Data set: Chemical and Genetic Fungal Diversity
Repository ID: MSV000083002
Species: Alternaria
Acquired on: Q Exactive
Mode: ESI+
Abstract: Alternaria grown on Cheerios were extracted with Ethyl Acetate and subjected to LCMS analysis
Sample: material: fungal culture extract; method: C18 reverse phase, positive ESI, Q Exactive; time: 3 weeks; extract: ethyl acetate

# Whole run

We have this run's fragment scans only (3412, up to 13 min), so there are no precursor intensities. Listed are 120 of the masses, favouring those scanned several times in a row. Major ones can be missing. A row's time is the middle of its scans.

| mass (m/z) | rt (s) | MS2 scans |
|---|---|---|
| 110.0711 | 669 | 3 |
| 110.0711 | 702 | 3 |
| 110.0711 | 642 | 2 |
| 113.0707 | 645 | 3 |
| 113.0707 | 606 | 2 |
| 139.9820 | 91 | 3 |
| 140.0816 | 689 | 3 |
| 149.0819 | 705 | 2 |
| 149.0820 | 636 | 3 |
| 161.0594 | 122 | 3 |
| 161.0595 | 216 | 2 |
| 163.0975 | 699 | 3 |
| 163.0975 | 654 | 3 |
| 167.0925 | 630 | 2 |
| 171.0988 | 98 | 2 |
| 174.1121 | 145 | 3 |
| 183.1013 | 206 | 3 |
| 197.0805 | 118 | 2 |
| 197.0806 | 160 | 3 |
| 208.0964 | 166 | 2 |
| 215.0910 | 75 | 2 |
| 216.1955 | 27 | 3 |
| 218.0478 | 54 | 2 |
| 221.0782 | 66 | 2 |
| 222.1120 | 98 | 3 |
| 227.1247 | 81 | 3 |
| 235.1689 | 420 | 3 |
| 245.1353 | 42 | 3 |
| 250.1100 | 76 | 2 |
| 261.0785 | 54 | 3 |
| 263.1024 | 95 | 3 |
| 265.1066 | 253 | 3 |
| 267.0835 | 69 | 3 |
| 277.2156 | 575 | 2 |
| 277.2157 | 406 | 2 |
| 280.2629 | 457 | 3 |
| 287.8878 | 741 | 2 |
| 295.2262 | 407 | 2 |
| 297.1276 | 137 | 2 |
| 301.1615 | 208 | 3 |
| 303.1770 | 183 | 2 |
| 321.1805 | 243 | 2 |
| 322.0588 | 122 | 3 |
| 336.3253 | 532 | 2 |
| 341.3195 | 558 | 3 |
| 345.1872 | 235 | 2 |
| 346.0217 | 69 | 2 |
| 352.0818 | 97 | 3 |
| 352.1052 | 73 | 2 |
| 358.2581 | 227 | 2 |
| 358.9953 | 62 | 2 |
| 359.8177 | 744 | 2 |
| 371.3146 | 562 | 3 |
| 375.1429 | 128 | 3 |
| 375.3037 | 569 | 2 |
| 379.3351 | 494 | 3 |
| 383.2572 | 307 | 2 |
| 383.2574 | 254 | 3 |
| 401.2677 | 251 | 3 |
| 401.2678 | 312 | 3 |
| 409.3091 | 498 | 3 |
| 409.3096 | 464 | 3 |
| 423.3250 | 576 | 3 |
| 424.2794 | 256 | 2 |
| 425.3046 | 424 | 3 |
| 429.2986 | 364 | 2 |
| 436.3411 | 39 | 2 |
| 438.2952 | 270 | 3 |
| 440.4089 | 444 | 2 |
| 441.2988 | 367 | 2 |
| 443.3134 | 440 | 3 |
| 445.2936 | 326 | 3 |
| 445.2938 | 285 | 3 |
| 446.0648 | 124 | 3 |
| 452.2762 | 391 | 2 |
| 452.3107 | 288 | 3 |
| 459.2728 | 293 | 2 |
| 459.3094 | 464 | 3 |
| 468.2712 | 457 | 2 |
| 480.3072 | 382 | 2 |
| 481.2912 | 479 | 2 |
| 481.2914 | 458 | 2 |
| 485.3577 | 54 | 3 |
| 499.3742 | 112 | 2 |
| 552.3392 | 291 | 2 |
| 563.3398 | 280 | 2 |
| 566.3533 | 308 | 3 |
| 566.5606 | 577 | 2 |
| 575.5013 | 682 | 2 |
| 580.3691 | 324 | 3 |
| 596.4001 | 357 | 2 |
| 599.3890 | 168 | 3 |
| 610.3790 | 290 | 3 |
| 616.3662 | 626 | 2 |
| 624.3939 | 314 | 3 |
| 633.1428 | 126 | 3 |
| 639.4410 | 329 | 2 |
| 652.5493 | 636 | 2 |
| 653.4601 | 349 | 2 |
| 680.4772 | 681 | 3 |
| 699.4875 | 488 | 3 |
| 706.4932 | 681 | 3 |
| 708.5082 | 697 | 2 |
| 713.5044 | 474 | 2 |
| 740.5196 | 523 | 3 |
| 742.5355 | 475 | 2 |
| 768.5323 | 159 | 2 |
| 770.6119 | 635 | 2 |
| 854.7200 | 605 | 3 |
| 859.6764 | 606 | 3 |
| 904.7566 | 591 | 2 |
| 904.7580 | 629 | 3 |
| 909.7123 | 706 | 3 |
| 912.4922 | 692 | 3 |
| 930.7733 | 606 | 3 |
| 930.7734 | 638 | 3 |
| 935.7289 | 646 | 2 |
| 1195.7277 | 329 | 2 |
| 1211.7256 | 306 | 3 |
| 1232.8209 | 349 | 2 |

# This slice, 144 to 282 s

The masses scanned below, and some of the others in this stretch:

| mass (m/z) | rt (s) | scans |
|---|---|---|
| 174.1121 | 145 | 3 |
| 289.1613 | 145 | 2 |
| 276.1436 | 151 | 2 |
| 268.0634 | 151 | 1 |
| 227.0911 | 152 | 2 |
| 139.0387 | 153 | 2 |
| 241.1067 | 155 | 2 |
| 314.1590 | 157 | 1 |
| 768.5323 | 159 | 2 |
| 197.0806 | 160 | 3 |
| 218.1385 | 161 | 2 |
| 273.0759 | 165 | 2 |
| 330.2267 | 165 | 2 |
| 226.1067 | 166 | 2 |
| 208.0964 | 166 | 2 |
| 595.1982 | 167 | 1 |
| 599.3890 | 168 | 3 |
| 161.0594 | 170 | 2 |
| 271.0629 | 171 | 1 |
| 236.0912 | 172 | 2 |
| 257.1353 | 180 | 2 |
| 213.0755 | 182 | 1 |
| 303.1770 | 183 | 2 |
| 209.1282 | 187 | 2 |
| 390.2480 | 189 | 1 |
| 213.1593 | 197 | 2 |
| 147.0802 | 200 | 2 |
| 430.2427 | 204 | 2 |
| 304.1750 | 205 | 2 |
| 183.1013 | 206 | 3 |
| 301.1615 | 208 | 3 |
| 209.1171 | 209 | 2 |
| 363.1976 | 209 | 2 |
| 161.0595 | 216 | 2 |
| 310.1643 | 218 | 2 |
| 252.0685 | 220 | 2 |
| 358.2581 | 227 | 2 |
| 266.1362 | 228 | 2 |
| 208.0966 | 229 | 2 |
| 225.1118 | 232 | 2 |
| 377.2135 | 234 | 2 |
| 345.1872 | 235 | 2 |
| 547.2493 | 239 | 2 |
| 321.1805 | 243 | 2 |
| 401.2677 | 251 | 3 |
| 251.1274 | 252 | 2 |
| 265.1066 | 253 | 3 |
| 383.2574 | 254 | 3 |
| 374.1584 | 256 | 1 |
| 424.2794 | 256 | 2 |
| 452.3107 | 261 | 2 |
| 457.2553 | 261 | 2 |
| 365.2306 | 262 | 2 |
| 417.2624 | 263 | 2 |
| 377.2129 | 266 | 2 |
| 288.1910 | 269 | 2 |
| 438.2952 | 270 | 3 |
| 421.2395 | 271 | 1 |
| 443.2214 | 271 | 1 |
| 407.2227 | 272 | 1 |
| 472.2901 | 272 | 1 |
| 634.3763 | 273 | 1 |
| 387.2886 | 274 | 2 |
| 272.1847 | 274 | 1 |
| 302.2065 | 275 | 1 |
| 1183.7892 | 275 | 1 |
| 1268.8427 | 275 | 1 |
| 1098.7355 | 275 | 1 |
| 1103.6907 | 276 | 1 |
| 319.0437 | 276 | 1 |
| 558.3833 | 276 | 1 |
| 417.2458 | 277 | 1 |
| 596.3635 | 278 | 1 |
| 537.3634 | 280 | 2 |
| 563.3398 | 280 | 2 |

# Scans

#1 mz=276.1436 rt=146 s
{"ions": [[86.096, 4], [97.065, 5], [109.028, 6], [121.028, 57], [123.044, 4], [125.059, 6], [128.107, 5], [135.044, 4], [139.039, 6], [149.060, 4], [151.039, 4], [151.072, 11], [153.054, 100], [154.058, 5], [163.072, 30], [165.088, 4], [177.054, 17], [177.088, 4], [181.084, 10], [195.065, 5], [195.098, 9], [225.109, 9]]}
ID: Probably not a sample metabolite as such: calcium adduct ion, CaC7H25N4O3Na+.

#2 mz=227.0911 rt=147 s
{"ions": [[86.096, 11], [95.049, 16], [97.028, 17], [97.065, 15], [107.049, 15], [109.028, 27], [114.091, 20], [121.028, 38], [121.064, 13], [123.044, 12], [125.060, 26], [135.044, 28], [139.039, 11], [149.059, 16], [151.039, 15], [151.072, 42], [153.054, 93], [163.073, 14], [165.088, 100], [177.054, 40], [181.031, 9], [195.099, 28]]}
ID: Neutral losses: C5H8O4 to 95.049. Low-mass fragments fit 153.054 C8H9O3+, 139.039 C7H7O3+, 125.060 C7H9O2+, 123.044 C7H7O2+, 121.064 C8H9O+, 109.028 C6H5O2+, 107.049 C7H7O+, 97.065 C6H9O+, 97.028 C5H5O2+, 95.049 C6H7O+. No confident formula. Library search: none.

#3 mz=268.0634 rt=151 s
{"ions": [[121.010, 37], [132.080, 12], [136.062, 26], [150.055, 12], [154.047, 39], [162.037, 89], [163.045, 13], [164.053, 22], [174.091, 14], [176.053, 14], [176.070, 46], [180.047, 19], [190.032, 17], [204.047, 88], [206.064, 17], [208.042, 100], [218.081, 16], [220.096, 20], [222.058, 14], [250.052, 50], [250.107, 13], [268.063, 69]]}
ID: Composition C12H14NO4S+; not identified further.
Peaks:
  268.063 C12H14NO4S+ precursor
  250.052 C12H12NO3S+
  222.058 C11H12NO2S+
  220.096 C12H14NO3+
  218.081 C12H12NO3+
  208.042 C10H10NO2S+
  206.064 C11H12NOS+
  204.047 C11H10NOS+
  190.032 C10H8NOS+
  180.047 C9H10NOS+
  176.070 C10H10NO2+
  176.053 C10H10NS+
  174.091 C11H12NO+
  164.053 C9H10NS+
  163.045 C9H9NS+•
  162.037 C9H8NS+
  150.055 C8H8NO2+
  132.080 C9H10N+
  121.010 C7H5S+

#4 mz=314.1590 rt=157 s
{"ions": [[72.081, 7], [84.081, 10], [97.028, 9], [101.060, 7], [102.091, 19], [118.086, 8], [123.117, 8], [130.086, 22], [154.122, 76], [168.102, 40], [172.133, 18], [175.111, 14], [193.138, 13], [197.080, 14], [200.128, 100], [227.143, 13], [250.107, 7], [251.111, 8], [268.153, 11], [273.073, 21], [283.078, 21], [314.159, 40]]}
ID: Ion C15H24NO6+, likely [M+H]+ of C15H23NO6; structure open.
Peaks:
  314.159 C15H24NO6+ precursor
  268.153 C14H22NO4+
  250.107 C13H16NO4+
  200.128 C10H18NO3+
  197.080 C10H13O4+
  175.111 C12H15O+
  172.133 C9H18NO2+
  168.102 C9H14NO2+
  154.122 C9H16NO+
  130.086 C6H12NO2+
  123.117 C9H15+
  118.086 C5H12NO2+
  102.091 C5H12NO+
  101.060 C5H9O2+
  97.028 C5H5O2+
  84.081 C5H10N+
  72.081 C4H10N+

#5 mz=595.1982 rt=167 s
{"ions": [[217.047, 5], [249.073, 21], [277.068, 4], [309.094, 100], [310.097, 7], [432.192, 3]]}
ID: Composition C26H36NaO14+; not identified further.
Peaks:
  309.094 C13H18NaO7+
  249.073 C11H14NaO5+
  217.047 C10H10NaO4+

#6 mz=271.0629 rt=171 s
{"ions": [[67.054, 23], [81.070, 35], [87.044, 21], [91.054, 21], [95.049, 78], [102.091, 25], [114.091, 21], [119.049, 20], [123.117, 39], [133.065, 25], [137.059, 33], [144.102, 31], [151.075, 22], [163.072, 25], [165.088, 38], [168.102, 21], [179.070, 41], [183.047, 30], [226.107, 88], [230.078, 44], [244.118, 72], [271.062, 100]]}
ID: Composition C12H15O5S+; not identified further.
Peaks:
  271.062 C12H15O5S+ precursor
  183.047 C9H11O2S+
  179.070 C10H11O3+
  151.075 C9H11O2+
  137.059 C8H9O2+
  133.065 C9H9O+
  123.117 C9H15+
  119.049 C8H7O+
  95.049 C6H7O+
  91.054 C7H7+
  87.044 C4H7O2+
  81.070 C6H9+
  67.054 C5H7+

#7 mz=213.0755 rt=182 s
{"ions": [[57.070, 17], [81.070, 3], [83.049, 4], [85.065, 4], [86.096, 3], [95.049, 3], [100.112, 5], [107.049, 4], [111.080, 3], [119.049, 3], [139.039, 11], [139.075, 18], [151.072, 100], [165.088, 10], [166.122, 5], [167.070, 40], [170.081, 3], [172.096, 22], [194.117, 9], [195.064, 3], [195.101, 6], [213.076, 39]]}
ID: Ion C10H13O5+, likely [M+H]+ of C10H12O5; structure open.

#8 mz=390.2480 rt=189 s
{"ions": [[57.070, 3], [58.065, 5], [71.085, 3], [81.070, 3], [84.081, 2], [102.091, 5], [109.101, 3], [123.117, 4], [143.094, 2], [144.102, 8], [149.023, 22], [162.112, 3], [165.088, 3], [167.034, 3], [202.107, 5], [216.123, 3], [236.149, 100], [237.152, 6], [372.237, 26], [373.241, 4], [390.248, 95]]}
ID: C19H36NO7+ fits the precursor's mass; [M+H]+ of C19H35NO7. Structure not assigned.
Peaks:
  390.248 C19H36NO7+ precursor
  372.237 C19H34NO6+
  236.149 C10H22NO5+
  202.107 C9H16NO4+
  149.023 C8H5O3+
  144.102 C7H14NO2+
  123.117 C9H15+
  102.091 C5H12NO+
  58.065 C3H8N+

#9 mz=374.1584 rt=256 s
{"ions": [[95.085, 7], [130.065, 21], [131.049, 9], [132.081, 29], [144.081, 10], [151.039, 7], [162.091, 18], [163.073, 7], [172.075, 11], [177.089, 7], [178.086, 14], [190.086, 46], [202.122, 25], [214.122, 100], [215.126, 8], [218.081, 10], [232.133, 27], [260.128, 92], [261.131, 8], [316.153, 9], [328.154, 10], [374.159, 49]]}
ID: Ion C20H24NO6+, likely [M+H]+ of C20H23NO6; structure open.
Peaks:
  374.159 C20H24NO6+ precursor
  328.154 C19H22NO4+
  316.153 C18H22NO4+
  260.128 C15H18NO3+
  232.133 C14H18NO2+
  218.081 C12H12NO3+
  214.122 C14H16NO+
  202.122 C13H16NO+
  190.086 C11H12NO2+
  178.086 C10H12NO2+
  172.075 C11H10NO+
  162.091 C10H12NO+
  151.039 C8H7O3+
  144.081 C10H10N+
  132.081 C9H10N+
  131.049 C9H7O+
  130.065 C9H8N+
  95.085 C7H11+

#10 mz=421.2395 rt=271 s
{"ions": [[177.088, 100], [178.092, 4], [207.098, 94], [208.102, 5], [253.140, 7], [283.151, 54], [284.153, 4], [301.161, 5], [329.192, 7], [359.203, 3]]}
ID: Likely COCOCN(COC)c1nc(N(COC)COC)nc(N(COC)COC)n1 (C16H32N6O7, [M+H]+).
Structure candidates for C16H32N6O7 [M+H]+, most likely first:
  COCOCN(COC)c1nc(N(COC)COC)nc(N(COC)COC)n1 (0.76)
  not listed (0.24)
Peaks:
  329.192 C13H25N6O4+
  301.161 C11H21N6O4+
  207.098 C8H11N6O+
  177.088 C7H9N6+

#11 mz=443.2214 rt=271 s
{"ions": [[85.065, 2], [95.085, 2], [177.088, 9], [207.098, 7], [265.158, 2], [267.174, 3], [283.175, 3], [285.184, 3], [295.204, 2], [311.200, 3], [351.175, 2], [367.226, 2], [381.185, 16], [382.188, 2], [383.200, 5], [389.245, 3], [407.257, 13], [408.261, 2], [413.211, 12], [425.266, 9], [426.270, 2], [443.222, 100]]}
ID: Elutes with scan 10, and together they fit one molecule, C16H32N6O7, as [M+H]+ there and [M+Na]+ here. Tentatively COCOCN(COC)c1nc(N(COC)COC)nc(N(COC)COC)n1 or a related isomer (C16H32N6O7, [M+Na]+).
Structure candidates for C16H32N6O7 [M+Na]+, most likely first:
  COCOCN(COC)c1nc(N(COC)COC)nc(N(COC)COC)n1 (0.20)
  COCN(COC)c1nc(N(COC)COC)nc(N(COC)COCCO)n1 (in silico) (0.04)
  not listed (0.76)
Peaks:
  443.222 C16H32N6NaO7+ precursor
  413.211 C15H30N6NaO6+
  383.200 C14H28N6NaO5+
  381.185 C14H26N6NaO5+
  351.175 C13H24N6NaO4+
  283.175 C12H27O7+
  95.085 C7H11+
  85.065 C5H9O+

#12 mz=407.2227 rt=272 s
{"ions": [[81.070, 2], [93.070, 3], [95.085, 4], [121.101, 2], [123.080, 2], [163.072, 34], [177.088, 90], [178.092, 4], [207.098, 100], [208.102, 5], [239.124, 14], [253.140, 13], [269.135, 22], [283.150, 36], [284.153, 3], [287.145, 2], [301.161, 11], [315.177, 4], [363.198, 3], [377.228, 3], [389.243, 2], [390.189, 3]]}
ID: Ion C15H31N6O7+, likely [M+H]+ of C15H30N6O7; structure open.
Structure candidates for C15H30N6O7 [M+H]+, most likely first:
  COCOCN(COC)c1nc(N(CO)COC)nc(N(COC)COC)n1 (0.49)
  not listed (0.51)
Peaks:
  315.177 C12H23N6O4+
  301.161 C11H21N6O4+
  283.150 C10H23N2O7+
  207.098 C8H11N6O+
  177.088 C7H9N6+
  163.072 C6H7N6+

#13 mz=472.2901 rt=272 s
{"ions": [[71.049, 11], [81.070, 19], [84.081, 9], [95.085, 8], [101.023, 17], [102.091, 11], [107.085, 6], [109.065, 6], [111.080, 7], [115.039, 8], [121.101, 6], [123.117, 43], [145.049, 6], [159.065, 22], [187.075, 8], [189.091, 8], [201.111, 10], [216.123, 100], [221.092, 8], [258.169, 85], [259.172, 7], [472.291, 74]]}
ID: Ion formula probably C24H42NO8+. A better scan would help confirm this.
Peaks:
  472.291 C24H42NO8+ precursor
  258.169 C13H24NO4+
  216.123 C10H18NO4+
  201.111 C10H17O4+
  189.091 C12H13O2+
  187.075 C12H11O2+
  159.065 C7H11O4+
  145.049 C6H9O4+
  123.117 C9H15+
  121.101 C9H13+
  115.039 C5H7O3+
  111.080 C7H11O+
  109.065 C7H9O+
  107.085 C8H11+
  102.091 C5H12NO+
  101.023 C4H5O3+
  95.085 C7H11+
  84.081 C5H10N+
  81.070 C6H9+
  71.049 C4H7O+

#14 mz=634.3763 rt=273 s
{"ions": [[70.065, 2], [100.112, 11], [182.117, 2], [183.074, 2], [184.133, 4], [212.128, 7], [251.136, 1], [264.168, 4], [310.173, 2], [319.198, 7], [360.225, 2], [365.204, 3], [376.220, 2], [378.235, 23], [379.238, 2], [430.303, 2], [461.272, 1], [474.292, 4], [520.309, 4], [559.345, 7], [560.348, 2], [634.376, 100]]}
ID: Ion C30H53N5NaO8+, likely [M+Na]+ of C30H53N5O8; structure open.
Peaks:
  634.376 C30H53N5NaO8+ precursor
  559.345 C28H48N4NaO6+
  520.309 C24H43N5NaO6+
  461.272 C22H38N4NaO5+
  376.220 C18H31N3NaO4+
  365.204 C17H30N2NaO5+
  360.225 C18H31N3NaO3+
  319.198 C16H28N2NaO3+
  310.173 C13H25N3NaO4+
  264.168 C12H23N3NaO2+
  251.136 C11H20N2NaO3+
  212.128 C11H18NO3+
  184.133 C10H18NO2+
  183.074 C6H12N2NaO3+
  182.117 C10H16NO2+
  100.112 C6H14N+
  70.065 C4H8N+

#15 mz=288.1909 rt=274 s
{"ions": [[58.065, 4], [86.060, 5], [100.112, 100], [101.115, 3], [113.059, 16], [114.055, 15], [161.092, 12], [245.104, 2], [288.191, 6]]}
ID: Ion C13H26N3O4+, likely [M+H]+ of C13H25N3O4; structure open.
Peaks:
  288.191 C13H26N3O4+ precursor
  161.092 C6H13N2O3+
  114.055 C5H8NO2+
  113.059 C6H9O2+
  100.112 C6H14N+
  86.060 C4H8NO+

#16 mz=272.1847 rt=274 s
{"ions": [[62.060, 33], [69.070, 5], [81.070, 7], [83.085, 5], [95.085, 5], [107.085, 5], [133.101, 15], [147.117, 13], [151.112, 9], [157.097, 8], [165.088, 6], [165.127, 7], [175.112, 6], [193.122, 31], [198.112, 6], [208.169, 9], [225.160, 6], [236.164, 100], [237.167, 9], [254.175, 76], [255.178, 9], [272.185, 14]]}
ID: Tentatively the lipid NAE 12:2;O2 (C14H25NO4, [M+H]+).
Peaks:
  272.185 C14H26NO4+ precursor
  254.175 C14H24NO3+
  236.164 C14H22NO2+
  208.169 C13H22NO+
  198.112 C10H16NO3+
  193.122 C12H17O2+
  175.112 C12H15O+
  165.127 C11H17O+
  151.112 C10H15O+
  147.117 C11H15+
  133.101 C10H13+
  107.085 C8H11+
  95.085 C7H11+
  83.085 C6H11+
  81.070 C6H9+
  69.070 C5H9+
  62.060 C2H8NO+

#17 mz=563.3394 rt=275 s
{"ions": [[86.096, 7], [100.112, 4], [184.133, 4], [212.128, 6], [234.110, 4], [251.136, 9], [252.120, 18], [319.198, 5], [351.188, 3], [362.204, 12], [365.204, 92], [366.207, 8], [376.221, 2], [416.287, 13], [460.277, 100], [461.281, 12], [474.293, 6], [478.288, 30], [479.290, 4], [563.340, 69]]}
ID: Ion C27H48N4NaO7+, likely [M+Na]+ of C27H48N4O7; structure open.
Peaks:
  563.340 C27H48N4NaO7+ precursor
  478.288 C23H41N3NaO6+
  474.293 C24H41N3NaO5+
  460.277 C23H39N3NaO5+
  416.287 C22H39N3NaO3+
  362.204 C17H29N3NaO4+
  319.198 C16H28N2NaO3+
  252.120 C11H19NNaO4+
  251.136 C11H20N2NaO3+
  234.110 C11H17NNaO3+
  212.128 C11H18NO3+
  184.133 C10H18NO2+
  86.096 C5H12N+

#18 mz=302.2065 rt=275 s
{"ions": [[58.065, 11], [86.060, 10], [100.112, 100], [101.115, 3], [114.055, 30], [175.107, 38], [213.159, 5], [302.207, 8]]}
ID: Ion C14H28N3O4+, likely [M+H]+ of C14H27N3O4; structure open.
Peaks:
  302.207 C14H28N3O4+ precursor
  213.159 C11H21N2O2+
  175.107 C7H15N2O3+
  114.055 C5H8NO2+
  100.112 C6H14N+
  86.060 C4H8NO+
  58.065 C3H8N+

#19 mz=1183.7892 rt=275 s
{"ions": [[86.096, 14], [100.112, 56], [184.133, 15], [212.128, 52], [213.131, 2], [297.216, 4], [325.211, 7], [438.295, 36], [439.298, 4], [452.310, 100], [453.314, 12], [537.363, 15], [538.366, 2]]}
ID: Low-mass fragments fit 100.112 C6H14N+, 86.096 C5H12N+. No confident formula. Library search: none.

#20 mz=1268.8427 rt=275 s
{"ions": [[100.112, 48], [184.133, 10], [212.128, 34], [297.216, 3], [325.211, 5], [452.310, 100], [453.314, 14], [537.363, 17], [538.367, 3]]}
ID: Ion C62H114N11O16+, likely [2M+NH4]+ of C31H55N5O8; structure open. This ion alone may not settle the call.
Peaks:
  452.310 C24H42N3O5+
  325.211 C17H29N2O4+
  212.128 C11H18NO3+
  184.133 C10H18NO2+
  100.112 C6H14N+

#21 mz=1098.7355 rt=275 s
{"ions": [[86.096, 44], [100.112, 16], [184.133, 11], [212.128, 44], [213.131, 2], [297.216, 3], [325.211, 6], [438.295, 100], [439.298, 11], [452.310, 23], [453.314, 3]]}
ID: Ion formula probably C54H100N9O14+. This ion alone may not settle the call.
Peaks:
  452.310 C24H42N3O5+
  438.295 C23H40N3O5+
  325.211 C17H29N2O4+
  212.128 C11H18NO3+
  184.133 C10H18NO2+
  100.112 C6H14N+
  86.096 C5H12N+

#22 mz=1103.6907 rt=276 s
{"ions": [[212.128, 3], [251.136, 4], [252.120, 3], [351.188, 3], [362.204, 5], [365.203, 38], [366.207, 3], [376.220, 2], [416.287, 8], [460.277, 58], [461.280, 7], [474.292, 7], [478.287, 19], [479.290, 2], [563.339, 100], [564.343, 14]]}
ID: Appears at about the same time as scan 17, and the two masses fit one molecule, C27H48N4O7, as [M+Na]+ there and [2M+Na]+ here. So this ion is probably C54H96N8NaO14+.

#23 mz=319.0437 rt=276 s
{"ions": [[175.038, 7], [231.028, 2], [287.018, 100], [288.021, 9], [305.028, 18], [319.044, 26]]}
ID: Tentatively Lateropyrone, COC(=O)c1oc(=O)c2c(O)c3c(=O)cc(C)oc3cc2c1O or a related isomer (C15H10O8, [M+H]+).
Structure candidates for C15H10O8 [M+H]+, most likely first:
  Lateropyrone, COC(=O)c1oc(=O)c2c(O)c3c(=O)cc(C)oc3cc2c1O (0.43)
  COC(=O)c1c(C)c2c(=O)cc(O)c3c(O)oc(O)c(c1=O)c32 (0.15)
  not listed (0.42)
Peaks:
  319.044 C15H11O8+ precursor
  305.028 C14H9O8+
  175.038 C10H7O3+

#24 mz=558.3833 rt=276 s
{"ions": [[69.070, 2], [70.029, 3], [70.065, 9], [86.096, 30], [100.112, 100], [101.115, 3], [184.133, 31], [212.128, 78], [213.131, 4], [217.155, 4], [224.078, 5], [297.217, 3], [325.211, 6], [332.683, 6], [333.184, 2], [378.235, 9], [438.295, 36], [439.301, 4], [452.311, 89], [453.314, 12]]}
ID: Elutes with scan 17, and together they fit one molecule, C27H48N4O7, as [M+Na]+ there and [M+NH4]+ here. So this ion is probably C27H52N5O7+.
Peaks:
  452.311 C24H42N3O5+
  438.295 C23H40N3O5+
  325.211 C17H29N2O4+
  224.078 C8H10N5O3+
  212.128 C11H18NO3+
  184.133 C10H18NO2+
  100.112 C6H14N+
  86.096 C5H12N+
  70.065 C4H8N+

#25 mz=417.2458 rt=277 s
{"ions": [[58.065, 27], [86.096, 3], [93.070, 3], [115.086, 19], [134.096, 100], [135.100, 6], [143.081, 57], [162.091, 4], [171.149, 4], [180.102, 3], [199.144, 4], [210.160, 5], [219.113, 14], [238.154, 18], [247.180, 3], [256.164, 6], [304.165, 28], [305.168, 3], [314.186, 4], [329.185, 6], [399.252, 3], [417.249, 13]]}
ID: Low-mass fragments fit 143.081 C6H11N2O2+, 134.096 C9H12N+, 115.086 C5H11N2O+, 58.065 C3H8N+. No confident formula. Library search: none.

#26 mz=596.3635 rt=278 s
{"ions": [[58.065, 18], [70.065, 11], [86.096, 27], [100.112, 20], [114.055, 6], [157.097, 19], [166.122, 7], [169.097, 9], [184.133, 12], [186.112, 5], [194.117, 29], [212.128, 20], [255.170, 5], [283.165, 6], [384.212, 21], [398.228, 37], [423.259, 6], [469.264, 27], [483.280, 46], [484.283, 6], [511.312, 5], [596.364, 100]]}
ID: Likely Destruxin F, CCC(C)C1NC(=O)C2CCCN2C(=O)C(CC(C)O)OC(=O)CCNC(=O)C(C)N(C)C(=O)C(C(C)C)N(C)C1=O or a close isomer (C29H49N5O8, [M+H]+).
Peaks:
  596.364 C29H50N5O8+ precursor
  511.312 C25H43N4O7+
  483.280 C23H39N4O7+
  469.264 C22H37N4O7+
  423.259 C21H35N4O5+
  398.228 C19H32N3O6+
  384.212 C18H30N3O6+
  283.165 C14H23N2O4+
  255.170 C13H23N2O3+
  212.128 C11H18NO3+
  194.117 C11H16NO2+
  186.112 C9H16NO3+
  184.133 C10H18NO2+
  169.097 C8H13N2O2+
  166.122 C10H16NO+
  157.097 C7H13N2O2+
  114.055 C5H8NO2+
  100.112 C6H14N+
  86.096 C5H12N+
  70.065 C4H8N+
  58.065 C3H8N+

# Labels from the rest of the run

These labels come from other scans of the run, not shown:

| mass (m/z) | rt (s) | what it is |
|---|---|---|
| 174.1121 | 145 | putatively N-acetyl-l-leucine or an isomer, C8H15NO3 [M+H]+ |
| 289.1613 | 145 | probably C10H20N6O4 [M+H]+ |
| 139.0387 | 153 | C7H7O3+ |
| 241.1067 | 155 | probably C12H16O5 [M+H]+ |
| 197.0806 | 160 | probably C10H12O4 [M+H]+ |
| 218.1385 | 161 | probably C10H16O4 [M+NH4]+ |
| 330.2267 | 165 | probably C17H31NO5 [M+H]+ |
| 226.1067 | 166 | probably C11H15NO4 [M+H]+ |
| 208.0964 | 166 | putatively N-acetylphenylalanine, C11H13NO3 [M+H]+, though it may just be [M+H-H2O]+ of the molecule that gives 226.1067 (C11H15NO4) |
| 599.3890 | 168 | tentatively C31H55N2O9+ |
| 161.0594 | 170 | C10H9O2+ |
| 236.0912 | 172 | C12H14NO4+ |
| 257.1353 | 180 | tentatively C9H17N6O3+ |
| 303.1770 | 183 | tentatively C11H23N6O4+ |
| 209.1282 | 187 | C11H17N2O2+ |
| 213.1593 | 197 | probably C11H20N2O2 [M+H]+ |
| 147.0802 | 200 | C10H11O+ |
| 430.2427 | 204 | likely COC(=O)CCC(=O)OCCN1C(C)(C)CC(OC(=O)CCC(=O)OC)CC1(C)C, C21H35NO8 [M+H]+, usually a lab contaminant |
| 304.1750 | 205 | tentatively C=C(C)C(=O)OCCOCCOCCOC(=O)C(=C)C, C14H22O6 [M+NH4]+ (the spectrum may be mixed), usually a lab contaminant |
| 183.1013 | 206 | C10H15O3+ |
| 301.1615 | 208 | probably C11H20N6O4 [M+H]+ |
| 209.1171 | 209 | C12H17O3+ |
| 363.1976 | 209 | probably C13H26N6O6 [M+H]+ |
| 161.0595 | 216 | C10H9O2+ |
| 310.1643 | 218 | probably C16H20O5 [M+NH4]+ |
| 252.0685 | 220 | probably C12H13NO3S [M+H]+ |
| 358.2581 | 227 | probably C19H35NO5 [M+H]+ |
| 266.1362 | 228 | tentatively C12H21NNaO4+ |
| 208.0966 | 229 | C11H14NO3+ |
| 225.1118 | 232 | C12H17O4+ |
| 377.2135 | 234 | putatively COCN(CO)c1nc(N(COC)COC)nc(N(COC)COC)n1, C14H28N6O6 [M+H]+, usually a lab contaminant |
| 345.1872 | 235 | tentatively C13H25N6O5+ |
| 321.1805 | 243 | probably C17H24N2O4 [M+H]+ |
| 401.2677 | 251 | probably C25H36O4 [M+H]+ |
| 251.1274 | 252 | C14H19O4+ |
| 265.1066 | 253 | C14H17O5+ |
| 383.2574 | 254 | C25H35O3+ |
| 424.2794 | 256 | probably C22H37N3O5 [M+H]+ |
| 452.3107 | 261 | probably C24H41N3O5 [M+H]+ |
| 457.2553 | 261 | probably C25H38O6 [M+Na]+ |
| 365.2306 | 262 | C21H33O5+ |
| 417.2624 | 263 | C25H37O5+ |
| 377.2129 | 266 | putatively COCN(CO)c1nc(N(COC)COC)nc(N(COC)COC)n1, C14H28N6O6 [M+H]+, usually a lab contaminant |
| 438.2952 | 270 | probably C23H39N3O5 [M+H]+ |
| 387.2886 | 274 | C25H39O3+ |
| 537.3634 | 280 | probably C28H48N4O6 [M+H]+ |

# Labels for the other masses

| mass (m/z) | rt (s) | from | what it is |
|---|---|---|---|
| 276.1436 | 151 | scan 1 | probably a calcium adduct ion |
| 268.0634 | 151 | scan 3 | C12H14NO4S+ |
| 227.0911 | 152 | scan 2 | no label |
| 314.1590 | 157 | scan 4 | probably C15H23NO6 [M+H]+ |
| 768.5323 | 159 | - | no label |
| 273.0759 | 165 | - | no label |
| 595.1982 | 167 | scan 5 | C26H36NaO14+ |
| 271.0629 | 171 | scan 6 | C12H15O5S+ |
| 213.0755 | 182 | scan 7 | probably C10H12O5 [M+H]+ |
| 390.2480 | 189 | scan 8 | probably C19H35NO7 [M+H]+ |
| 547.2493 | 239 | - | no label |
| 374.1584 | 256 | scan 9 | probably C20H23NO6 [M+H]+ |
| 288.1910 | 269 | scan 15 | probably C13H25N3O4 [M+H]+ |
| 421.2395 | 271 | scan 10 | likely COCOCN(COC)c1nc(N(COC)COC)nc(N(COC)COC)n1, C16H32N6O7 [M+H]+, usually a lab contaminant |
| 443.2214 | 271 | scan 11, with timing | probably [M+Na]+ of the molecule that gives 421.2395 (likely COCOCN(COC)c1nc(N(COC)COC)nc(N(COC)COC)n1), usually a lab contaminant |
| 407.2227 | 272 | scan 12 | probably C15H30N6O7 [M+H]+ |
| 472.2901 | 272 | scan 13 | tentatively C24H42NO8+ |
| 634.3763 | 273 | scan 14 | probably C30H53N5O8 [M+Na]+ |
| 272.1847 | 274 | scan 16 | tentatively NAE 12:2;O2, C14H25NO4 [M+H]+ |
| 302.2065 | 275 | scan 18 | probably C14H27N3O4 [M+H]+ |
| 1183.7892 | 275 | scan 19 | no label |
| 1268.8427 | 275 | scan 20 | probably C31H55N5O8 [2M+NH4]+ |
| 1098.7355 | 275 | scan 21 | tentatively C54H100N9O14+ |
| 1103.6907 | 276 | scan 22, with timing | probably [2M+Na]+ of the molecule that gives 563.3398 (C27H48N4O7) |
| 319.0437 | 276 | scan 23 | tentatively Lateropyrone or an isomer, C15H10O8 [M+H]+ |
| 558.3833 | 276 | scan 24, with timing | probably [M+NH4]+ of the molecule that gives 563.3398 (C27H48N4O7) |
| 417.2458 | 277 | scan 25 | no label |
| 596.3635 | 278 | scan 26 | likely Destruxin F or an isomer, C29H49N5O8 [M+H]+ |
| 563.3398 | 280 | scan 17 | probably C27H48N4O7 [M+Na]+ |

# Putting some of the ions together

- At 271 s, 2 masses probably come from one molecule, likely COCOCN(COC)c1nc(N(COC)COC)nc(N(COC)COC)n1 (C16H32N6O7), usually a lab contaminant: 421.2395 [M+H]+ and 443.2214 [M+Na]+.
- At 280 s, 3 masses probably come from one molecule, C27H48N4O7: 563.3398 [M+Na]+, 558.3833 [M+NH4]+ and 1103.6907 [2M+Na]+.